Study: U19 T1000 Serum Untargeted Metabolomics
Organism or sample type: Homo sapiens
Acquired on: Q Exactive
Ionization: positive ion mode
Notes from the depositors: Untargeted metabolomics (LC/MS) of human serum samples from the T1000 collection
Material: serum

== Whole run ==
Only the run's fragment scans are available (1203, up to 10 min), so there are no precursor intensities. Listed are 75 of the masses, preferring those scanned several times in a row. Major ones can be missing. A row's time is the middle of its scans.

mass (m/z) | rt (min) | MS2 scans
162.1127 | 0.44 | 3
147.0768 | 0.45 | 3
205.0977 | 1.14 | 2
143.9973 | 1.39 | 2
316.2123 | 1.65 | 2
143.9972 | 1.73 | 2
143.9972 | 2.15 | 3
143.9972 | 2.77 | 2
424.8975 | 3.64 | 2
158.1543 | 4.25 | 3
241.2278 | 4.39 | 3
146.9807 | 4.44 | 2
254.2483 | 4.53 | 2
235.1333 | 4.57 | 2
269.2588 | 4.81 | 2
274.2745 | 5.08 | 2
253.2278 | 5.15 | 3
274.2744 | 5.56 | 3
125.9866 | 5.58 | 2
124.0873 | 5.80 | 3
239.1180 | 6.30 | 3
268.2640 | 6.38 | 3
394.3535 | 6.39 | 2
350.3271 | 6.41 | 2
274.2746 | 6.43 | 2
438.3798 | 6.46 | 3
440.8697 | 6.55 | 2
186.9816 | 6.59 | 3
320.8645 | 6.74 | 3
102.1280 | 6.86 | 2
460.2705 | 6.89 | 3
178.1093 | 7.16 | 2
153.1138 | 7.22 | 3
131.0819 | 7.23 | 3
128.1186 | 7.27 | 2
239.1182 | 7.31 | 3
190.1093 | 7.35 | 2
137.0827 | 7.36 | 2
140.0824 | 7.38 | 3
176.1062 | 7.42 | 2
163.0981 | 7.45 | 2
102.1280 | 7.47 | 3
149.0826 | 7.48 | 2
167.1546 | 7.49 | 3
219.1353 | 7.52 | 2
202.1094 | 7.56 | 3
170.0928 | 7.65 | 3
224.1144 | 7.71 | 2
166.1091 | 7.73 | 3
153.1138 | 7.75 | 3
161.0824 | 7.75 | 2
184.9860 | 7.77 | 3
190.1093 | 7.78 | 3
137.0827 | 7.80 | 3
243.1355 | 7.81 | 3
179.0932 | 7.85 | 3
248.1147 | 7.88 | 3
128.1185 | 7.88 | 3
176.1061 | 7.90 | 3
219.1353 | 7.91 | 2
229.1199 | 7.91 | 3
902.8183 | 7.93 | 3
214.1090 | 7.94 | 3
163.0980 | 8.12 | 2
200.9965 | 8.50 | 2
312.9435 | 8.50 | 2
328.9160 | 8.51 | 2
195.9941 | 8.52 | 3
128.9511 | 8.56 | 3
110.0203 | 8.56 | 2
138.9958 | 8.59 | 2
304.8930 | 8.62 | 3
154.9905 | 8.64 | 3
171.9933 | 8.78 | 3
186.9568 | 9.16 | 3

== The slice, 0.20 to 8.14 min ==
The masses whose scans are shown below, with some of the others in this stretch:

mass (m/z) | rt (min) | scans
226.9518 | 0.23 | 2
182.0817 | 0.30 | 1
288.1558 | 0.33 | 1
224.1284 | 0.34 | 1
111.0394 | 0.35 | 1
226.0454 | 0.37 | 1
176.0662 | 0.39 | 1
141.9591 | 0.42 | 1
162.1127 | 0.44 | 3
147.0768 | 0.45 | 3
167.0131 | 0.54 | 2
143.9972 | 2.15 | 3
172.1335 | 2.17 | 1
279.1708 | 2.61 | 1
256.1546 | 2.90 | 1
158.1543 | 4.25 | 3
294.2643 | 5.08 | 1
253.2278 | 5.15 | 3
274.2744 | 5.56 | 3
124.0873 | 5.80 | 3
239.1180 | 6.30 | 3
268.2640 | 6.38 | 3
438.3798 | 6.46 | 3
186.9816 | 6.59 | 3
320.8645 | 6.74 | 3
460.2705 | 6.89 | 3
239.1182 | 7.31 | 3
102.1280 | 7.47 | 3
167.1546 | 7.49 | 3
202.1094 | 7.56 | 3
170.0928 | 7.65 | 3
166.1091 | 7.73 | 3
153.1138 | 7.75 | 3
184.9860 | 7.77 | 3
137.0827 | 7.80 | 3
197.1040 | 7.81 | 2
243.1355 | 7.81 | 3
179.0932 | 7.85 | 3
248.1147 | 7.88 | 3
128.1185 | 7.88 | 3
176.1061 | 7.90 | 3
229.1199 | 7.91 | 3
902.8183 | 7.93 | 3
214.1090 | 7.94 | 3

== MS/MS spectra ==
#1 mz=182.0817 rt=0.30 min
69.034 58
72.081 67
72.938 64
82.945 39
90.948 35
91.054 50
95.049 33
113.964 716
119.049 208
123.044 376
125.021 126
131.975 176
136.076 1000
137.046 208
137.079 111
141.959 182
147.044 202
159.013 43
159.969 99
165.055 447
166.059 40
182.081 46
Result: C9H11NO3, seen as [M+H]+; assigned to Tyrosine, NC(Cc1ccc(O)cc1)C(=O)O. Class: Carboxylic acids and derivatives.
Chance of each structure for C9H11NO3 [M+H]+:
  0.93 Tyrosine, NC(Cc1ccc(O)cc1)C(=O)O
  0.07 other
Annotated peaks:
  69.034 C4H5O+
  91.054 C7H7+ benzyl/tropylium
  119.049 C8H7O+ (loss of CH5NO2)
  123.044 C7H7O2+ (loss of C2H5NO)
  136.076 C8H10NO+ tyrosine immonium
  147.044 C9H7O2+ (loss of H2O + NH3)
  165.055 C9H9O3+ (loss of NH3)
  182.081 C9H12NO3+ (precursor)

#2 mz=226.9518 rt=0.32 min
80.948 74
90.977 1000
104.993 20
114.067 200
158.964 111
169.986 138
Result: Likely salt cluster ion.

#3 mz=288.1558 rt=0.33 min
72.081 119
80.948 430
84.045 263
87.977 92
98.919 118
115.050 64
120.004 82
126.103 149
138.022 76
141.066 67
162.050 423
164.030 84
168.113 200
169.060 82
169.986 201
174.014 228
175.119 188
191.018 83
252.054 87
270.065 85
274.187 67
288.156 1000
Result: Ion formula probably C12H22N3O5+. This spectrum alone may not be enough to confirm it.
Chance of each structure for C12H21N3O5 [M+H]+:
  0.52 NCCCCC(NC(=O)C1CCCN1C(=O)O)C(=O)O
  0.48 other
Annotated peaks:
  72.081 C4H10N+
  84.045 C4H6NO+
  115.050 C4H7N2O2+
  126.103 C6H12N3+
  141.066 C6H9N2O2+
  162.050 C4H8N3O4+
  168.113 C8H14N3O+
  169.060 C7H9N2O3+
  174.014 C4H4N3O5+
  288.156 C12H22N3O5+ (precursor)

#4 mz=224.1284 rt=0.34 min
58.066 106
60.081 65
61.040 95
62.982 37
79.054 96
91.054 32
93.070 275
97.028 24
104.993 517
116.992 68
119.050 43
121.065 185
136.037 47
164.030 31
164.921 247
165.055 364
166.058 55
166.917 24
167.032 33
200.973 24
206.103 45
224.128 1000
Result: Ion formula probably C12H18NO3+.
Annotated peaks:
  58.066 C3H8N+
  60.081 C3H10N+
  79.054 C6H7+
  91.054 C7H7+
  93.070 C7H9+
  97.028 C5H5O2+
  119.050 C8H7O+
  121.065 C8H9O+
  165.055 C9H9O3+ (loss of C3H9N)
  224.128 C12H18NO3+ (precursor)

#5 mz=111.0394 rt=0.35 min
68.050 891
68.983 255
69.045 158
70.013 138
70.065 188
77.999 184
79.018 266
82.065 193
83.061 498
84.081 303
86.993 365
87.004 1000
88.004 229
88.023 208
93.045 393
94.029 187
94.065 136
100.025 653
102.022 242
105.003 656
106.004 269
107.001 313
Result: Unknown.

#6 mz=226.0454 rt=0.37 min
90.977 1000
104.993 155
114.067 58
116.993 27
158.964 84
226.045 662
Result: Appears at about the same time as scan 1, and the two masses fit one molecule, C9H11NO3, as [M+H]+ there and [M+2Na-H]+ here. Without that clue: Likely inorganic or metal-containing ion.

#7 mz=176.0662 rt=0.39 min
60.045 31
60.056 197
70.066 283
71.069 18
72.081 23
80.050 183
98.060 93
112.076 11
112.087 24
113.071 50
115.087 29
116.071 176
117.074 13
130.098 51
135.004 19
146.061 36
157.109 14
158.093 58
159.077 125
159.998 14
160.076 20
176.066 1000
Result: Ion formula probably C5H10N3O4+. May be an in-source fragment.

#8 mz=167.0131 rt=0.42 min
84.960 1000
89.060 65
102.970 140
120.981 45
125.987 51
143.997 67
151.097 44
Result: Likely inorganic or metal-containing ion.

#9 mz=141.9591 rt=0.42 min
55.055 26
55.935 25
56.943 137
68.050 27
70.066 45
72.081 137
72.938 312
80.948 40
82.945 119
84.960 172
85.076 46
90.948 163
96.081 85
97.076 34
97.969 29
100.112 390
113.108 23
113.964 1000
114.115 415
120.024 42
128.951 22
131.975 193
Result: Likely inorganic or metal-containing ion.

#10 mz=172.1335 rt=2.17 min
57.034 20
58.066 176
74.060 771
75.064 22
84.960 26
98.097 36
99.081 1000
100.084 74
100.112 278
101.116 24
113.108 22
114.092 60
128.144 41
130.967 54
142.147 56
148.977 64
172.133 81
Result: Composition C9H18NO2+; not identified further. May be an in-source fragment.
Annotated peaks:
  58.066 C3H8N+
  74.060 C3H8NO+ (loss of C6H10O)
  99.081 C6H11O+ (loss of C3H7NO)
  100.112 C6H14N+ (loss of C3H4O2)
  114.092 C6H12NO+ (loss of C3H6O)
  128.144 C8H18N+ (loss of CO2)
  172.133 C9H18NO2+ (precursor)

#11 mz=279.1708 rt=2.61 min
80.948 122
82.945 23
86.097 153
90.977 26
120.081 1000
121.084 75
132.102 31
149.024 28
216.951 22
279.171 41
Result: C15H22N2O3, seen as [M+H]+. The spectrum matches H-Phe-Leu-OH, CC(C)CC(NC(=O)C(N)Cc1ccccc1)C(=O)O (MSI level 2). Ambiguous: Phenylalanylisoleucine (CCC(C)C(NC(=O)C(N)Cc1ccccc1)C(=O)O) fits too. (Carboxylic acids and derivatives).
Annotated peaks:
  86.097 C5H12N+
  120.081 C8H10N+
  132.102 C6H14NO2+
  279.171 C15H23N2O3+ (precursor)

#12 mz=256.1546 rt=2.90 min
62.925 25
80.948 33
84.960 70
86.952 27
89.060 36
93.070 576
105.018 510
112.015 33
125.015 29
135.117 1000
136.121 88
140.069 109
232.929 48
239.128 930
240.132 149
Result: Composition C13H22NO4+; not identified further.
Annotated peaks:
  93.070 C7H9+
  105.018 C3H5O4+
  135.117 C10H15+
  239.128 C13H19O4+ (loss of NH3)

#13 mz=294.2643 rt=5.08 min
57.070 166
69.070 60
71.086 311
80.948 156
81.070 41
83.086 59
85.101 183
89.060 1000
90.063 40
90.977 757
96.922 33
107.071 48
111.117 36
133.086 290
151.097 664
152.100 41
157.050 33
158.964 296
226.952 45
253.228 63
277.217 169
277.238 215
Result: Ion C15H36NO4+, likely [M+NH4]+ of C15H32O4; structure open. Class: Organooxygen compounds.
Chance of each structure for C15H32O4 [M+NH4]+:
  0.49 2-[2-(2-nonoxyethoxy)ethoxy]ethanol, CCCCCCCCCOCCOCCOCCO
  0.04 2-[2-[2-(7-methyloctoxy)ethoxy]ethoxy]ethanol, CC(C)CCCCCCOCCOCCOCCO
  0.04 2-[2-[2-(6-methyloctoxy)ethoxy]ethoxy]ethanol, CCC(C)CCCCCOCCOCCOCCO
  0.43 other
Annotated peaks:
  57.070 C4H9+
  69.070 C5H9+
  71.086 C5H11+
  81.070 C6H9+
  83.086 C6H11+
  85.101 C6H13+
  107.071 C4H11O3+
  151.097 C6H15O4+
  277.238 C15H33O4+ (loss of NH3)

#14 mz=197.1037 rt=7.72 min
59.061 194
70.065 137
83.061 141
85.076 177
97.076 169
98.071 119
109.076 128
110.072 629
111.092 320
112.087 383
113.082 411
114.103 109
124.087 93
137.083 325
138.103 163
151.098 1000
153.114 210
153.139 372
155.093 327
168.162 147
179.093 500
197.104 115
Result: Ion formula probably C8H13N4O2+.
Annotated peaks:
  59.061 C2H7N2+
  70.065 C4H8N+
  83.061 C4H7N2+
  85.076 C4H9N2+
  97.076 C5H9N2+
  98.071 C4H8N3+ (loss of C4H5NO2)
  109.076 C6H9N2+ (loss of C2H4N2O2)
  110.072 C5H8N3+ (loss of C3H5NO2)
  111.092 C6H11N2+ (loss of C2H2N2O2)
  112.087 C5H10N3+ (loss of C3H3NO2)
  113.082 C4H9N4+ (loss of C4H4O2)
  114.103 C5H12N3+ (loss of C3HNO2)
  124.087 C6H10N3+ (loss of C2H3NO2)
  137.083 C6H9N4+ (loss of C2H4O2)
  138.103 C7H12N3+ (loss of CHNO2)
  151.098 C7H11N4+ (loss of CH2O2)
  153.114 C7H13N4+ (loss of CO2)
  155.093 C6H11N4O+ (loss of C2H2O)
  179.093 C8H11N4O+ (loss of H2O)
  197.104 C8H13N4O2+ (precursor)

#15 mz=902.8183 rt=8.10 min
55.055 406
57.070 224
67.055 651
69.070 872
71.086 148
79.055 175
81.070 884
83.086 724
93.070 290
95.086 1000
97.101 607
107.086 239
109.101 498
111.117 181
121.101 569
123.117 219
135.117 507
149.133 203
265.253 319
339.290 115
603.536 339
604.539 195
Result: Lipid: TG 54:3 (C57H104O6, [M+NH4]+). Sum composition; the individual chains are not resolved.
Annotated peaks:
  55.055 C4H7+
  57.070 C4H9+
  67.055 C5H7+
  69.070 C5H9+
  71.086 C5H11+
  79.055 C6H7+
  81.070 C6H9+
  83.086 C6H11+
  93.070 C7H9+
  95.086 C7H11+
  97.101 C7H13+
  107.086 C8H11+
  109.101 C8H13+
  111.117 C8H15+
  121.101 C9H13+
  123.117 C9H15+
  135.117 C10H15+
  149.133 C11H17+
  265.253 C18H33O+
  339.290 C21H39O3+
  603.536 C39H71O4+

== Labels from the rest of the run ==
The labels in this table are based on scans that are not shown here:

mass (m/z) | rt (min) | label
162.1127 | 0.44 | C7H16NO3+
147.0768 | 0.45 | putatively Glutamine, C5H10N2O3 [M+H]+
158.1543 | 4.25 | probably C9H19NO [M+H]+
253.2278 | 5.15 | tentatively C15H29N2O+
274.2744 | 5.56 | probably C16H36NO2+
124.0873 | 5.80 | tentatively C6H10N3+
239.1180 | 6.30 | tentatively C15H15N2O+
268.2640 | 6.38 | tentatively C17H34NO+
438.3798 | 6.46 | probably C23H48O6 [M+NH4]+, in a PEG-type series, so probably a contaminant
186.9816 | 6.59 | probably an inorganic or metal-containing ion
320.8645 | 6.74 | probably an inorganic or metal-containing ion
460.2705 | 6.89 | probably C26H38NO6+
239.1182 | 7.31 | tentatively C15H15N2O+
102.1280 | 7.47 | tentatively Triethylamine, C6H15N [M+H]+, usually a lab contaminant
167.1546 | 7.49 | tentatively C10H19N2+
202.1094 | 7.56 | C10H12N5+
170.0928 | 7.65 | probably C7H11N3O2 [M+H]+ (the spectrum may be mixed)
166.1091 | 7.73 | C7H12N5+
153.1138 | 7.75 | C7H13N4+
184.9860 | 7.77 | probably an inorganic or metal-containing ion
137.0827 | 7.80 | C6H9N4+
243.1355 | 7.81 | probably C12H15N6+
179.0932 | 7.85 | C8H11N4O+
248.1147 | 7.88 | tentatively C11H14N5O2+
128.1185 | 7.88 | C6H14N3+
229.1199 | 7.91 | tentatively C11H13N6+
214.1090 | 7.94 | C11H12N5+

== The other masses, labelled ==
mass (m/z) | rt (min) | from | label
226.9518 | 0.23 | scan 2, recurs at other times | probably a salt cluster ion (perhaps background, or a peak's tail)
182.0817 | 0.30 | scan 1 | Tyrosine, C9H11NO3 [M+H]+
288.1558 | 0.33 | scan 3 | tentatively C12H22N3O5+
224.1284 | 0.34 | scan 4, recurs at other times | tentatively C12H18NO3+ (perhaps background, or a peak's tail)
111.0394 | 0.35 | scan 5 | no label
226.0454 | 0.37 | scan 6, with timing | probably [M+2Na-H]+ of the molecule that gives 182.0817 (Tyrosine)
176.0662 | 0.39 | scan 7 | tentatively C5H10N3O4+
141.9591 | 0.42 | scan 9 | probably an inorganic or metal-containing ion
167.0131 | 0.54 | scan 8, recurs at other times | probably an inorganic or metal-containing ion (perhaps background, or a peak's tail)
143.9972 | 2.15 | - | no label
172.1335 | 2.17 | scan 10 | C9H18NO2+
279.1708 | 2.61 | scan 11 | putatively H-Phe-Leu-OH or an isomer, C15H22N2O3 [M+H]+
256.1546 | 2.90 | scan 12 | C13H22NO4+
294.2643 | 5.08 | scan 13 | probably C15H32O4 [M+NH4]+
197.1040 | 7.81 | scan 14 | tentatively C8H13N4O2+
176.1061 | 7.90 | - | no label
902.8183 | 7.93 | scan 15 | TG 54:3, C57H104O6 [M+NH4]+

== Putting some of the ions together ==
- At 0.30 min, 2 masses probably come from one molecule, Tyrosine (C9H11NO3): 182.0817 [M+H]+ and 226.0454 [M+2Na-H]+.